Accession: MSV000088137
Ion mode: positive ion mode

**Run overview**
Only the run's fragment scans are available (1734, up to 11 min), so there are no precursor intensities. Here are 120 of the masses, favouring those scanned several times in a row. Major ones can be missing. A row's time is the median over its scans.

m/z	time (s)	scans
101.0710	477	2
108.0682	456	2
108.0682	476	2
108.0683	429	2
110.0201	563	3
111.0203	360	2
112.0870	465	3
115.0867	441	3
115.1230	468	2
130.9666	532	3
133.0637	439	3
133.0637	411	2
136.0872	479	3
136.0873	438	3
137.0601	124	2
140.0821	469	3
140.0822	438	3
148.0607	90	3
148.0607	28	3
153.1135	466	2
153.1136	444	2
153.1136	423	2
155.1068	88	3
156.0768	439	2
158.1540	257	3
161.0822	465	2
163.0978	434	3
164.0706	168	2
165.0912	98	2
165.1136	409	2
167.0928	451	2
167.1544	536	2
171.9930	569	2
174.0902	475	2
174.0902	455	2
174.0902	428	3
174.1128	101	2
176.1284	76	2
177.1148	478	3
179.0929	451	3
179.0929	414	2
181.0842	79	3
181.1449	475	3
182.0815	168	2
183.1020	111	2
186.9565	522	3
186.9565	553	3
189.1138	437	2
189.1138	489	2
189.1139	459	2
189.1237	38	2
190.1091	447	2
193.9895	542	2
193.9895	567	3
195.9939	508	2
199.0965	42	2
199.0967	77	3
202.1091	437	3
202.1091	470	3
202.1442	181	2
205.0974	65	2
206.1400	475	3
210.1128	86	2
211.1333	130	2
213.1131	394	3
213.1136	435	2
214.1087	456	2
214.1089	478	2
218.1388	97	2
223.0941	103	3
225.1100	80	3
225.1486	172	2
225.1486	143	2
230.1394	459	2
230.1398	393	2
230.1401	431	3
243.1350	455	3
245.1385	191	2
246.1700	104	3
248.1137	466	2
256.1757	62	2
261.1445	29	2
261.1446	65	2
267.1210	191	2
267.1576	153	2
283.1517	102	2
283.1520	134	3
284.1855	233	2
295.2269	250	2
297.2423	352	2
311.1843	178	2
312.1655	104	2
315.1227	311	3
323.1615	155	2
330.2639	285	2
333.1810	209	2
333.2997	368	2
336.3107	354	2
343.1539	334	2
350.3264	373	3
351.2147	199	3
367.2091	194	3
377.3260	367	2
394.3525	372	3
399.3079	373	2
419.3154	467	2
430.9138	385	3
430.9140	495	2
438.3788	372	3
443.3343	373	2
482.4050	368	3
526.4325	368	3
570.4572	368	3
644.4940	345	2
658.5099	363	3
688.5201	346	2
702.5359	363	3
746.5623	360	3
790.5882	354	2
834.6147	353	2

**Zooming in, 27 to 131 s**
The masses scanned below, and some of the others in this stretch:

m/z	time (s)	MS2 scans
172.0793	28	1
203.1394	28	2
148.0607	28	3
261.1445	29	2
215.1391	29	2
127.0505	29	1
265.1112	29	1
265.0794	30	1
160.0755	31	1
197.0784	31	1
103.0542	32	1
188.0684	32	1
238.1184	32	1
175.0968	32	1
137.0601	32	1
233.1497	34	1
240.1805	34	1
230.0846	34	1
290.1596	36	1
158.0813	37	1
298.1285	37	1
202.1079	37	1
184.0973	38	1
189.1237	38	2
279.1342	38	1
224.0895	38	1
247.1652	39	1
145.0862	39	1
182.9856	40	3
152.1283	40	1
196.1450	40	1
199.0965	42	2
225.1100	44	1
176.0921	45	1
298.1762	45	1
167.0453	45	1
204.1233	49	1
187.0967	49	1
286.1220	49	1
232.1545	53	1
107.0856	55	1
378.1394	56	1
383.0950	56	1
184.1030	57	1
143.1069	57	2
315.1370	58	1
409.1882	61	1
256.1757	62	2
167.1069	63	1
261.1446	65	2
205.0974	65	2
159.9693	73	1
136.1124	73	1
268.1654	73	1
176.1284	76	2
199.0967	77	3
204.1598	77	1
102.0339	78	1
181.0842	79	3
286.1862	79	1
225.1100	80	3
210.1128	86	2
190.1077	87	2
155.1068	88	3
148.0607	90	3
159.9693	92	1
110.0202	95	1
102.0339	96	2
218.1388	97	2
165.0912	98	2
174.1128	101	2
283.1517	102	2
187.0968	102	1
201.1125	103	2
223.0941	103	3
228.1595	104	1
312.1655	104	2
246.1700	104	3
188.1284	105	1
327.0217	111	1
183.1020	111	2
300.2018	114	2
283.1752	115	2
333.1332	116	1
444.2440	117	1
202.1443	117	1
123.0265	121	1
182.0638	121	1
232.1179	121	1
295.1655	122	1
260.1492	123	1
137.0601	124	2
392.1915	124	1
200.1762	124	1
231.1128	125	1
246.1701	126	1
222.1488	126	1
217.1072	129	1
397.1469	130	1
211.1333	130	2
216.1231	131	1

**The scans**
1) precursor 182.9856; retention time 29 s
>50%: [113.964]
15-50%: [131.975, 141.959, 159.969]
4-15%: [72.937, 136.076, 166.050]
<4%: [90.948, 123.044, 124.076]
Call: Reads as inorganic or metal-containing ion. Estimated probability 0.80.

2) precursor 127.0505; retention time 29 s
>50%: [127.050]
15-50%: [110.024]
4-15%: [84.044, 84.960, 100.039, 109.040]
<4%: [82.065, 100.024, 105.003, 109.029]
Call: Likely Thymine, Cc1cnc(O)nc1O (C5H6N2O2, [M+H]+). Estimated probability 0.85. Class: Diazines.
Peak formulas, by exact mass:
m/z 84.044 C4H6NO+ (loss of HNCO)
m/z 100.039 C4H6NO2+ (loss of HCN)
m/z 109.040 C5H5N2O+ (loss of H2O)
m/z 110.024 C5H4NO2+ (loss of NH3)
m/z 127.050 C5H7N2O2+ precursor
Chance of each structure for C5H6N2O2 [M+H]+:
0.85 Thymine, Cc1cnc(O)nc1O
0.15 other

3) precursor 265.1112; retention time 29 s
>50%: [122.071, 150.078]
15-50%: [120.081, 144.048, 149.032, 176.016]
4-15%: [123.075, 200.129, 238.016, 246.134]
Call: Ion formula C12H17N4OS+; adduct and structure open. Estimated probability 0.95. Class: Diazines. This scan alone may not settle the call.
Peak formulas, by exact mass:
m/z 120.081 C8H10N+
m/z 122.071 C6H8N3+
m/z 144.048 C6H10NOS+
m/z 176.016 C9H6NOS+ (loss of C3H11N3)

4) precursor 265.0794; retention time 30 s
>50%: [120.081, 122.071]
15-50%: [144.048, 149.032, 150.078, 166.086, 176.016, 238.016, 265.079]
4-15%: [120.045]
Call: Ion formula C10H14N2NaO5+; adduct and structure open.

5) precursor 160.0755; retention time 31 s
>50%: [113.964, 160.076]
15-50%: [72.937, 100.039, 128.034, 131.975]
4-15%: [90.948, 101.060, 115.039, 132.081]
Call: Tentative composition C10H10NO+. The call may need more than this one scan. Much of the strong signal is not assigned to this ion.

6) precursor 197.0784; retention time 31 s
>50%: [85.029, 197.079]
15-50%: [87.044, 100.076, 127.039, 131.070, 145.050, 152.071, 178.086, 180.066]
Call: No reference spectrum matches. Formula: undetermined. Low-mass fragments fit 152.071 C8H10NO2+, 145.050 C6H9O4+, 131.070 C6H11O3+, 127.039 C6H7O3+, 87.044 C4H7O2+, 85.029 C4H5O2+.

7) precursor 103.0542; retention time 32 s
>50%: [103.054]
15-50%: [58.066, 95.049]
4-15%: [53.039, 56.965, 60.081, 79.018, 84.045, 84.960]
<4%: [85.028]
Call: Ion formula C8H7+; adduct and structure open. This ion alone may not settle the call.

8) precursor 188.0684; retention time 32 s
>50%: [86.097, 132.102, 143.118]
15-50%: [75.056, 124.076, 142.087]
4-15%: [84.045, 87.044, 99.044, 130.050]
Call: Tentative composition C9H11NNaO2+. This ion alone may not settle the call. Much of the strong signal is not assigned to this ion.

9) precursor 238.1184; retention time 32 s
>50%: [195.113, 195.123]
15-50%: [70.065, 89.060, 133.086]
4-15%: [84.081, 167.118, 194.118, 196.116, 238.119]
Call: Tentative composition C11H16N3O3+. Estimated probability 0.81.
Peak formulas, by exact mass:
m/z 70.065 C4H8N+
m/z 84.081 C5H10N+
m/z 167.118 C9H15N2O+ (loss of C2HNO2)
m/z 195.113 C10H15N2O2+ (loss of HNCO)
m/z 238.119 C11H16N3O3+ precursor

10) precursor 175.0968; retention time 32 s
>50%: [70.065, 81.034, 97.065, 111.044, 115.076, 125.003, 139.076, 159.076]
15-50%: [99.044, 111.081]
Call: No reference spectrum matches. Formula: undetermined. Mass differences fit 2 H2O to 139.076, C2H4O2 to 115.076, CH2O2 + H2O to 111.081. Low-mass fragments fit 159.076 C6H11N2O3+, 115.076 C6H11O2+, 111.081 C7H11O+, 99.044 C5H7O2+, 97.065 C6H9O+, 70.065 C4H8N+.

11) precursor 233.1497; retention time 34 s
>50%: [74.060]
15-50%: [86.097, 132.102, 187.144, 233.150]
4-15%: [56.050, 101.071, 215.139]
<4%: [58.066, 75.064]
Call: Ion C10H21N2O4+, likely [M+H]+ of C10H20N2O4; structure open. Estimated probability 0.98. Class: Carboxylic acids and derivatives.
Peak formulas, by exact mass:
m/z 56.050 C3H6N+
m/z 74.060 C3H8NO+
m/z 86.097 C5H12N+
m/z 101.071 C4H9N2O+
m/z 132.102 C6H14NO2+
m/z 187.144 C9H19N2O2+ (loss of CH2O2)
m/z 215.139 C10H19N2O3+ (loss of H2O)
m/z 233.150 C10H21N2O4+ precursor

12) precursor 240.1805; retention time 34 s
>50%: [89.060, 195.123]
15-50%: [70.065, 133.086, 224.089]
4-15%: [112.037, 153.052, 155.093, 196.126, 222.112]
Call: Tentatively 3,6,9,12-Tetraoxatetradecan-1-ol, CCOCCOCCOCCOCCO (C10H22O5, [M+NH4]+). Estimated probability 0.55. Class: Organooxygen compounds. This scan alone may not settle the call.
Peak formulas, by exact mass:
m/z 89.060 C4H9O2+
m/z 195.123 C8H19O5+ (loss of C2H7N)
Chance of each structure for C10H22O5 [M+NH4]+:
0.55 3,6,9,12-Tetraoxatetradecan-1-ol, CCOCCOCCOCCOCCO
0.45 other

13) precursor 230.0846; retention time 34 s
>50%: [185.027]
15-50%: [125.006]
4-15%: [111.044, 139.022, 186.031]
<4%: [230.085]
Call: Tentative composition C10H16NO3S+. Estimated probability 0.55.
Peak formulas, by exact mass:
m/z 111.044 C6H7O2+
m/z 125.006 C6H5OS+
m/z 139.022 C7H7OS+ (loss of C3H9NO2)
m/z 185.027 C8H9O3S+ (loss of C2H7N)
m/z 230.085 C10H16NO3S+ precursor

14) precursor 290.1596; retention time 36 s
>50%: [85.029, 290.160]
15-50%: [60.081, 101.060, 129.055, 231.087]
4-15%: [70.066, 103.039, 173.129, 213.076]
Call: [M+H]+ of CAR 6:1;O2, C13H23NO6 (rule-based lipid annotation).
Peak formulas, by exact mass:
m/z 60.081 C3H10N+
m/z 70.066 C4H8N+
m/z 85.029 C4H5O2+
m/z 101.060 C5H9O2+
m/z 103.039 C4H7O3+
m/z 129.055 C6H9O3+
m/z 213.076 C10H13O5+
m/z 231.087 C10H15O6+ (loss of C3H9N)
m/z 290.160 C13H24NO6+ precursor

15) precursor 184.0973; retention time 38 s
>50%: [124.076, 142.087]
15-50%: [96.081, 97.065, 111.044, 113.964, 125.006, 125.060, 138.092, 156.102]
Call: Ion formula C9H14NO3+; adduct and structure open. Estimated probability 0.99.
Peak formulas, by exact mass:
m/z 96.081 C6H10N+ (loss of C3H4O3)
m/z 97.065 C6H9O+ (loss of C3H5NO2)
m/z 111.044 C6H7O2+ (loss of C3H7NO)
m/z 124.076 C7H10NO+ (loss of C2H4O2)
m/z 125.060 C7H9O2+ (loss of C2H5NO)
m/z 138.092 C8H12NO+ (loss of CH2O2)
m/z 142.087 C7H12NO2+ (loss of C2H2O)
m/z 156.102 C8H14NO2+ (loss of CO)

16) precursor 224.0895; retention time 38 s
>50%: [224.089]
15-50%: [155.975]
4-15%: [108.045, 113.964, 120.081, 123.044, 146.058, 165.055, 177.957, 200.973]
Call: Ion formula C9H15NNaO4+; adduct and structure open. This ion alone may not settle the call.

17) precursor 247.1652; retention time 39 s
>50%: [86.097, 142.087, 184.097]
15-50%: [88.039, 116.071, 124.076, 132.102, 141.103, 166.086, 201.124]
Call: Tentative composition C11H23N2O4+. Estimated probability 0.78.
Peak formulas, by exact mass:
m/z 86.097 C5H12N+
m/z 88.039 C3H6NO2+
m/z 116.071 C5H10NO2+
m/z 124.076 C7H10NO+
m/z 132.102 C6H14NO2+
m/z 141.103 C7H13N2O+
m/z 142.087 C7H12NO2+
m/z 166.086 C9H12NO2+
m/z 184.097 C9H14NO3+
m/z 201.124 C9H17N2O3+ (loss of C2H6O)

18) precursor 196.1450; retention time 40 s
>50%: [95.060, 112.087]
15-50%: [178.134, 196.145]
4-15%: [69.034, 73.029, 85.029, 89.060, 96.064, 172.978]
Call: Ion C10H18N3O+, likely [M+H]+ of C10H17N3O; structure open. Estimated probability 0.95. Class: Fatty Acyls.
Peak formulas, by exact mass:
m/z 69.034 C4H5O+
m/z 95.060 C5H7N2+
m/z 112.087 C5H10N3+ (loss of C5H8O)
m/z 178.134 C10H16N3+ (loss of H2O)
m/z 196.145 C10H18N3O+ precursor

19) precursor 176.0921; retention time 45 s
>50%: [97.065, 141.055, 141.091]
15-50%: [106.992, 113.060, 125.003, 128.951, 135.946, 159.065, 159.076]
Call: Ion formula C7H14NO4+; adduct and structure open. Estimated probability 0.95.
Peak formulas, by exact mass:
m/z 97.065 C6H9O+ (loss of CH5NO3)
m/z 113.060 C6H9O2+ (loss of CH5NO2)
m/z 141.055 C7H9O3+ (loss of H2O + NH3)
m/z 159.065 C7H11O4+ (loss of NH3)

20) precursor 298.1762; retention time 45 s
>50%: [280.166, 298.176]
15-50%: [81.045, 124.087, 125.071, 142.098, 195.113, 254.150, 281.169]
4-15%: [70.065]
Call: Ion C14H24N3O4+, likely [M+H]+ of C14H23N3O4; structure open. Estimated probability 0.79.
Peak formulas, by exact mass:
m/z 70.065 C4H8N+
m/z 81.045 C4H5N2+
m/z 124.087 C6H10N3+
m/z 125.071 C6H9N2O+
m/z 142.098 C6H12N3O+
m/z 195.113 C10H15N2O2+
m/z 254.150 C12H20N3O3+ (loss of C2H4O)
m/z 280.166 C14H22N3O3+ (loss of H2O)
m/z 298.176 C14H24N3O4+ precursor

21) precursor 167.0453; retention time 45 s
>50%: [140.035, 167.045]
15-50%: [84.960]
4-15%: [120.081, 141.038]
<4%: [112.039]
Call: Ion C7H7N2O3+, likely [M+H]+ of C7H6N2O3; structure open. Estimated probability 0.98.
Peak formulas, by exact mass:
m/z 140.035 C6H6NO3+ (loss of HCN)
m/z 167.045 C7H7N2O3+ precursor
Chance of each structure for C7H6N2O3 [M+H]+:
0.12 6-carbamoylpyridine-2-carboxylic acid, NC(=O)c1cccc(C(=O)O)n1
0.08 2-carbamoylpyridine-4-carboxylic acid, NC(=O)c1cc(C(=O)O)ccn1
0.80 other

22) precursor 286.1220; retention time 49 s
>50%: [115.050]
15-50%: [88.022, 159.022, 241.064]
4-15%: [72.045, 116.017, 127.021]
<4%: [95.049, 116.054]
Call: Tentative composition C12H20N3O3S+. Estimated probability 0.52.
Peak formulas, by exact mass:
m/z 72.045 C3H6NO+
m/z 88.022 C3H6NS+
m/z 115.050 C4H7N2O2+
m/z 116.017 C4H6NOS+
m/z 127.021 C6H7OS+
m/z 159.022 C5H7N2O2S+
m/z 241.064 C10H13N2O3S+ (loss of C2H7N)

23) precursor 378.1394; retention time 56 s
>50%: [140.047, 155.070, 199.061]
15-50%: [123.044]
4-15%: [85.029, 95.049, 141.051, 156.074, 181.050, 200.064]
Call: [M+NH4]+ of C15H20O10: Glucosyringic acid, COc1cc(C(=O)O)cc(OC)c1OC1OC(CO)C(O)C(O)C1O, or an isomer much like it. Estimated probability 0.94.
Peak formulas, by exact mass:
m/z 85.029 C4H5O2+
m/z 95.049 C6H7O+
m/z 123.044 C7H7O2+
m/z 140.047 C7H8O3+•
m/z 155.070 C8H11O3+
m/z 181.050 C9H9O4+
m/z 199.061 C9H11O5+
Chance of each structure for C15H20O10 [M+NH4]+:
0.40 Glucosyringic acid, COc1cc(C(=O)O)cc(OC)c1OC1OC(CO)C(O)C(O)C1O
0.12 Benzoic acid + 1O, 2MeO, O-Hex, COc1cc(C(=O)OC2OC(CO)C(O)C(O)C2O)cc(OC)c1O
0.48 other

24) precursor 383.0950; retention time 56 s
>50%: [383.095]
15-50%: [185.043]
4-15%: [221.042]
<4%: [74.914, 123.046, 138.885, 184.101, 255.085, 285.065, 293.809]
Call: Appears at about the same time as scan 23, and together they fit one molecule, C15H20O10, as [M+NH4]+ there and [M+Na]+ here. So this ion is probably C15H20NaO10+.
Peak formulas, by exact mass:
m/z 185.043 C6H10NaO5+
m/z 221.042 C9H10NaO5+
m/z 255.085 C10H16NaO6+
m/z 383.095 C15H20NaO10+ precursor
Chance of each structure for C15H20O10 [M+Na]+:
0.08 COc1cc(C(=O)OC2OC(CO)C(O)C(O)C2O)cc(O)c1OC
0.07 Glucosyringic acid, COc1cc(C(=O)O)cc(OC)c1OC1OC(CO)C(O)C(O)C1O
0.07 Benzoic acid + 1O, 2MeO, O-Hex, COc1cc(C(=O)OC2OC(CO)C(O)C(O)C2O)cc(OC)c1O
0.06 COc1cc(C(=O)OC2C(O)C(O)C(O)C(O)C2O)cc(OC)c1O
0.03 COc1cc(C(=O)O)c(OC)cc1OC1OC(CO)C(O)C(O)C1O (in silico)
0.69 other

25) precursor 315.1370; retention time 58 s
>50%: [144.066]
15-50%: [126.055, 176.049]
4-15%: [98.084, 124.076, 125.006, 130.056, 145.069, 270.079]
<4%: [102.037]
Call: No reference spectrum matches. Formula candidates: C14H23N2O4S+ 0.08. Low-mass fragments fit 144.066 C6H10NO3+, 126.055 C6H8NO2+, 124.076 C7H10NO+.

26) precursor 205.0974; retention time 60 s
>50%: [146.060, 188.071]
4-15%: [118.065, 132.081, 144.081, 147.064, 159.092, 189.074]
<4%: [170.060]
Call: Level 2: Tryptophan | C11H12N2O2 | [M+H]+ | NC(Cc1c[nH]c2ccccc12)C(=O)O Could also be O=C(O)CNCc1c[nH]c2ccccc12. Belongs to Organoheterocyclic compounds / Indoles and derivatives.
Peak formulas, by exact mass:
m/z 118.065 C8H8N+ (loss of C3H5NO2)
m/z 132.081 C9H10N+ (loss of C2H3NO2)
m/z 144.081 C10H10N+ (loss of CH3NO2)
m/z 146.060 C9H8NO+ (loss of C2H5NO)
m/z 159.092 C10H11N2+ (loss of CH2O2)
m/z 170.060 C11H8NO+ (loss of H2O + NH3)
m/z 188.071 C11H10NO2+ (loss of NH3)

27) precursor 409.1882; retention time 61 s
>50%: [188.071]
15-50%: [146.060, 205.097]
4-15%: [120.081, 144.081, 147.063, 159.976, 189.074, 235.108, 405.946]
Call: Elutes with scan 26, and together they fit one molecule, C11H12N2O2, as [M+H]+ there and [2M+H]+ here. That would make the ion C22H25N4O4+.
Peak formulas, by exact mass:
m/z 120.081 C8H10N+
m/z 144.081 C10H10N+
m/z 146.060 C9H8NO+
m/z 188.071 C11H10NO2+
m/z 205.097 C11H13N2O2+
m/z 235.108 C12H15N2O3+

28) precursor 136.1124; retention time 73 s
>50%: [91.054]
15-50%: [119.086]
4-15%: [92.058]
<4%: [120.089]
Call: Ion formula C9H14N+; adduct and structure open. Estimated probability 1.00. Class: Benzene and substituted derivatives.
Peak formulas, by exact mass:
m/z 91.054 C7H7+ (loss of C2H7N)
m/z 119.086 C9H11+ (loss of NH3)

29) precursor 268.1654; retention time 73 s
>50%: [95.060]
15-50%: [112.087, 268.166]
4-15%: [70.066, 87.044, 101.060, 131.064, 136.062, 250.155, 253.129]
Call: Ion C13H22N3O3+, likely [M+H]+ of C13H21N3O3; structure open. Estimated probability 0.95. Class: Fatty Acyls.
Peak formulas, by exact mass:
m/z 70.066 C4H8N+
m/z 87.044 C4H7O2+
m/z 95.060 C5H7N2+
m/z 101.060 C5H9O2+
m/z 112.087 C5H10N3+
m/z 250.155 C13H20N3O2+ (loss of H2O)
m/z 268.166 C13H22N3O3+ precursor
Chance of each structure for C13H21N3O3 [M+H]+:
0.18 O=C(O)CCCCCCC(=O)NCCc1cnc[nH]1 (in silico)
0.82 other

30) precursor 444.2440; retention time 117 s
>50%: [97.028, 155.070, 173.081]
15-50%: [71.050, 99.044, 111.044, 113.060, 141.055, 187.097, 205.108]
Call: Ion C18H38NO11+, likely [M+NH4]+ of C18H34O11; structure open. Estimated probability 0.94. Class: Organooxygen compounds.
Peak formulas, by exact mass:
m/z 71.050 C4H7O+
m/z 97.028 C5H5O2+
m/z 99.044 C5H7O2+
m/z 111.044 C6H7O2+
m/z 113.060 C6H9O2+
m/z 141.055 C7H9O3+
m/z 155.070 C8H11O3+
m/z 173.081 C8H13O4+
m/z 187.097 C9H15O4+
m/z 205.108 C9H17O5+
Chance of each structure for C18H34O11 [M+NH4]+:
0.27 COCC1OC(OC2C(COC)OC(O)C(OC)C2OC)C(OC)C(OC)C1O
0.06 COCC1OC(OC2C(CO)OC(O)C(OC)C2OC)C(OC)C(OC)C1OC
0.67 other

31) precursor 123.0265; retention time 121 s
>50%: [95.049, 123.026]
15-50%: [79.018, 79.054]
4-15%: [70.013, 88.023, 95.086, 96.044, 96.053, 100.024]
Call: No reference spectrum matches. Formula: undetermined.

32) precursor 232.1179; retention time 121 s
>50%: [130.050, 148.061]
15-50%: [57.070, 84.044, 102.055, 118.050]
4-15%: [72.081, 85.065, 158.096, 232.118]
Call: Ion C10H18NO5+, likely [M+H]+ of C10H17NO5; structure open. Estimated probability 0.94. Class: Carboxylic acids and derivatives.
Peak formulas, by exact mass:
m/z 57.070 C4H9+
m/z 72.081 C4H10N+
m/z 84.044 C4H6NO+
m/z 85.065 C5H9O+
m/z 102.055 C4H8NO2+
m/z 118.050 C4H8NO3+
m/z 130.050 C5H8NO3+
m/z 148.061 C5H10NO4+ (loss of C5H8O)
m/z 232.118 C10H18NO5+ precursor
Chance of each structure for C10H17NO5 [M+H]+:
0.32 CC(C)CC(=O)NC(CCC(=O)O)C(=O)O
0.03 Glu-C5:0, CCCCC(=O)NC(CCC(=O)O)C(=O)O (in silico)
0.65 other

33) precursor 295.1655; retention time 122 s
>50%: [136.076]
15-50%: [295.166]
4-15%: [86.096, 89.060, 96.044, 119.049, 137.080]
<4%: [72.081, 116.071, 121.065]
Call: [M+H]+ of H-Tyr-Leu-OH (C15H22N2O4); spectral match. CC(C)CC(NC(=O)C(N)Cc1ccc(O)cc1)C(=O)O Alternative with the same formula: H-Tyr-Ile-OH (CCC(C)C(NC(=O)C(N)Cc1ccc(O)cc1)C(=O)O).
Peak formulas, by exact mass:
m/z 86.096 C5H12N+
m/z 119.049 C8H7O+
m/z 121.065 C8H9O+
m/z 136.076 C8H10NO+
m/z 295.166 C15H23N2O4+ precursor

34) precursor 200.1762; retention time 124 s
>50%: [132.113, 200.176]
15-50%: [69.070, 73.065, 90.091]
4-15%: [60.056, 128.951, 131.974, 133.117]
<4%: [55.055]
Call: Ion C10H22N3O+, likely [M+H]+ of C10H21N3O; structure open. Estimated probability 0.95. Class: Organonitrogen compounds.
Peak formulas, by exact mass:
m/z 69.070 C5H9+
m/z 73.065 C4H9O+
m/z 90.091 C4H12NO+
m/z 132.113 C5H14N3O+ (loss of C5H8)
m/z 200.176 C10H22N3O+ precursor
Chance of each structure for C10H21N3O [M+H]+:
0.13 CC(C)=CCNC(=N)NCCCCO (in silico)
0.03 CC(C)=CCN(CCCCO)C(=N)N (in silico)
0.84 other

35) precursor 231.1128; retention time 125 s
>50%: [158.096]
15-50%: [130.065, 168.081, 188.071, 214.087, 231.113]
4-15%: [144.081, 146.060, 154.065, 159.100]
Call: [M+H]+ of Tetrahydroharman-3-carboxylic acid (C13H14N2O2); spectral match. CC1NC(C(=O)O)Cc2c1[nH]c1ccccc21.
Peak formulas, by exact mass:
m/z 130.065 C9H8N+ indolylmethyl (quinolinium)
m/z 144.081 C10H10N+ (loss of C3H5NO2)
m/z 146.060 C9H8NO+ (loss of C4H7NO)
m/z 154.065 C11H8N+ (loss of C2H7NO2)
m/z 158.096 C11H12N+ (loss of C2H3NO2)
m/z 168.081 C12H10N+ (loss of CH5NO2)
m/z 188.071 C11H10NO2+ (loss of C2H5N)
m/z 214.087 C13H12NO2+ (loss of NH3)
m/z 231.113 C13H15N2O2+ precursor

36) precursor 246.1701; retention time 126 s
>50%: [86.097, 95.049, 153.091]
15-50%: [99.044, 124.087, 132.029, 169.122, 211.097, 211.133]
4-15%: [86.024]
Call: Ion formula C12H24NO4+; adduct and structure open. Estimated probability 0.98.
Peak formulas, by exact mass:
m/z 95.049 C6H7O+
m/z 99.044 C5H7O2+
m/z 153.091 C9H13O2+
m/z 169.122 C10H17O2+ (loss of C2H7NO2)
m/z 211.133 C12H19O3+ (loss of H2O + NH3)

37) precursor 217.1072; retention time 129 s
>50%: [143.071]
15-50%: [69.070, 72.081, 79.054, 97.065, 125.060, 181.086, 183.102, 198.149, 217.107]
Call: Tentative composition C10H17O5+. Estimated probability 0.70.
Peak formulas, by exact mass:
m/z 69.070 C5H9+
m/z 79.054 C6H7+
m/z 97.065 C6H9O+
m/z 125.060 C7H9O2+ (loss of C3H8O3)
m/z 143.071 C7H11O3+ (loss of C3H6O2)
m/z 181.086 C10H13O3+ (loss of 2 H2O)
m/z 217.107 C10H17O5+ precursor

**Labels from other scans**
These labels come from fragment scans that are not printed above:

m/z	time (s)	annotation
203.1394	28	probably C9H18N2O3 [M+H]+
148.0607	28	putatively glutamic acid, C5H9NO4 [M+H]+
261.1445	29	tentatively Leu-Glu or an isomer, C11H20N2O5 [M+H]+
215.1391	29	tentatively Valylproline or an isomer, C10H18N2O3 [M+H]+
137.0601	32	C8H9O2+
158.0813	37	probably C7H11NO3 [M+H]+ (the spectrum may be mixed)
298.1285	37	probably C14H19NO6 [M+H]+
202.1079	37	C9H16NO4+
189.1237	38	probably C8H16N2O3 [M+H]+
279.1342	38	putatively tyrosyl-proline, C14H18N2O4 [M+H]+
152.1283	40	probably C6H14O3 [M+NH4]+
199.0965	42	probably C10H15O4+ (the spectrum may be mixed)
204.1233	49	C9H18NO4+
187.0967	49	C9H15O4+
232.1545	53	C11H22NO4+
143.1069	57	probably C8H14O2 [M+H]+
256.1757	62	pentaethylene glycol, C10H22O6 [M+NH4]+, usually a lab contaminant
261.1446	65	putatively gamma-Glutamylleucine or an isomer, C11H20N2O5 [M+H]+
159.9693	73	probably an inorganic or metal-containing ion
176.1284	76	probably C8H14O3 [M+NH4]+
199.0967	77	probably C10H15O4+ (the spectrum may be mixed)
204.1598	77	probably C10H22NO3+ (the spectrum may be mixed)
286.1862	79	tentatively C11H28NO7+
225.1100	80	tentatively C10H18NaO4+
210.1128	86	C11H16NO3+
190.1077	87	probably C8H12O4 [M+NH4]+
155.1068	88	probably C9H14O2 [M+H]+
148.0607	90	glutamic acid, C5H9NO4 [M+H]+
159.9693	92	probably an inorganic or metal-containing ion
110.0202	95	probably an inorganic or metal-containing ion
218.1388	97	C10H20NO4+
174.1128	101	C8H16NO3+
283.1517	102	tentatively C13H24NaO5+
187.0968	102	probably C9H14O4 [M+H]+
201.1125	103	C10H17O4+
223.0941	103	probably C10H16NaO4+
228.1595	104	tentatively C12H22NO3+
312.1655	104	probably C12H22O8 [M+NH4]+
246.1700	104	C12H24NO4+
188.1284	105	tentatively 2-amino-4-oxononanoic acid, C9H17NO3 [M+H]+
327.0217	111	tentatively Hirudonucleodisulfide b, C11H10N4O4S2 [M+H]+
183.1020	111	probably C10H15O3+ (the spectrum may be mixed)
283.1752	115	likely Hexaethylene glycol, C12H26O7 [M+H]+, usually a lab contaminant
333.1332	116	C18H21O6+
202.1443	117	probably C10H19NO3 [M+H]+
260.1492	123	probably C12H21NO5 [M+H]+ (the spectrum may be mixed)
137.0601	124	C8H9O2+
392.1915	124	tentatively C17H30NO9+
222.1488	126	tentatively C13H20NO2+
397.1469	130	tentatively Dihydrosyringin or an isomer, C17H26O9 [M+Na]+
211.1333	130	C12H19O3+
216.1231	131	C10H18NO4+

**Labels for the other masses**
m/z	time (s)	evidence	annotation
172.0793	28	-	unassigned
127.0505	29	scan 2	likely Thymine, C5H6N2O2 [M+H]+
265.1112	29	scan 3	probably C12H17N4OS+
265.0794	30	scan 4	probably C10H14N2NaO5+
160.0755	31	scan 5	tentatively C10H10NO+ (the spectrum may be mixed)
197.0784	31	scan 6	unassigned
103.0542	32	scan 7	probably C8H7+
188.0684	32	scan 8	tentatively C9H11NNaO2+ (the spectrum may be mixed)
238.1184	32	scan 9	tentatively C11H16N3O3+
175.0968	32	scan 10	unassigned
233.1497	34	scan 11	probably C10H20N2O4 [M+H]+
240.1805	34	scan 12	tentatively 3,6,9,12-Tetraoxatetradecan-1-ol, C10H22O5 [M+NH4]+, usually a lab contaminant
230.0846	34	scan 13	tentatively C10H16NO3S+
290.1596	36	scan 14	CAR 6:1;O2, C13H23NO6 [M+H]+
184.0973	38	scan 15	C9H14NO3+
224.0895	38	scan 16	probably C9H15NNaO4+
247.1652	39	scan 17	tentatively C11H23N2O4+
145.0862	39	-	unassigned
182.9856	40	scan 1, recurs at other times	probably an inorganic or metal-containing ion (perhaps background, or a peak's tail)
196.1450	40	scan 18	probably C10H17N3O [M+H]+
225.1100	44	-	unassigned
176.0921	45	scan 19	C7H14NO4+
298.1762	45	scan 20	probably C14H23N3O4 [M+H]+
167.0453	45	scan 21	probably C7H6N2O3 [M+H]+
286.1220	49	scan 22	tentatively C12H20N3O3S+
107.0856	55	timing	probably [M+H-2H2O]+ of the molecule that gives 143.1069 (C8H14O2)
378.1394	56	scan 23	Glucosyringic acid or an isomer, C15H20O10 [M+NH4]+
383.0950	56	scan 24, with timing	probably [M+Na]+ of the molecule that gives 378.1394 (Glucosyringic acid or an isomer)
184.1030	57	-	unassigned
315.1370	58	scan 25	unassigned
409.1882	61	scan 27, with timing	probably [2M+H]+ of the molecule that gives 205.0974 (putatively Tryptophan or an isomer)
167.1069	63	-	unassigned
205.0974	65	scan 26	putatively Tryptophan or an isomer, C11H12N2O2 [M+H]+
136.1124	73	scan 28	C9H14N+
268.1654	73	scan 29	probably C13H21N3O3 [M+H]+
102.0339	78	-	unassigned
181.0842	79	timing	probably [M+Na]+ of the molecule that gives 176.1284 (C8H14O3)
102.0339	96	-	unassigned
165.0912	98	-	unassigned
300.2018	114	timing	probably [M+NH4]+ of the molecule that gives 283.1752 (likely Hexaethylene glycol), usually a lab contaminant
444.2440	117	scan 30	probably C18H34O11 [M+NH4]+
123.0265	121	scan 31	unassigned
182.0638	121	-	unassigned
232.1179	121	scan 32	probably C10H17NO5 [M+H]+
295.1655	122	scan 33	putatively H-Tyr-Leu-OH or an isomer, C15H22N2O4 [M+H]+
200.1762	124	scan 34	probably C10H21N3O [M+H]+
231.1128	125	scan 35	putatively Tetrahydroharman-3-carboxylic acid, C13H14N2O2 [M+H]+
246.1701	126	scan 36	C12H24NO4+
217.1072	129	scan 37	tentatively C10H17O5+

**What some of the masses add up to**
- At 56 s, 2 masses probably come from one molecule, Glucosyringic acid or an isomer (C15H20O10): 378.1394 [M+NH4]+ and 383.0950 [M+Na]+.
- At 57 s, 2 masses probably come from one molecule, C8H14O2: 143.1069 [M+H]+ and 107.0856 [M+H-2H2O]+.
- At 65 s, 2 masses probably come from one molecule, putatively Tryptophan or an isomer (C11H12N2O2): 205.0974 [M+H]+ and 409.1882 [2M+H]+.
- At 76 s, 2 masses probably come from one molecule, C8H14O3: 176.1284 [M+NH4]+ and 181.0842 [M+Na]+.
- At 115 s, 2 masses probably come from one molecule, likely Hexaethylene glycol (C12H26O7), usually a lab contaminant: 283.1752 [M+H]+ and 300.2018 [M+NH4]+.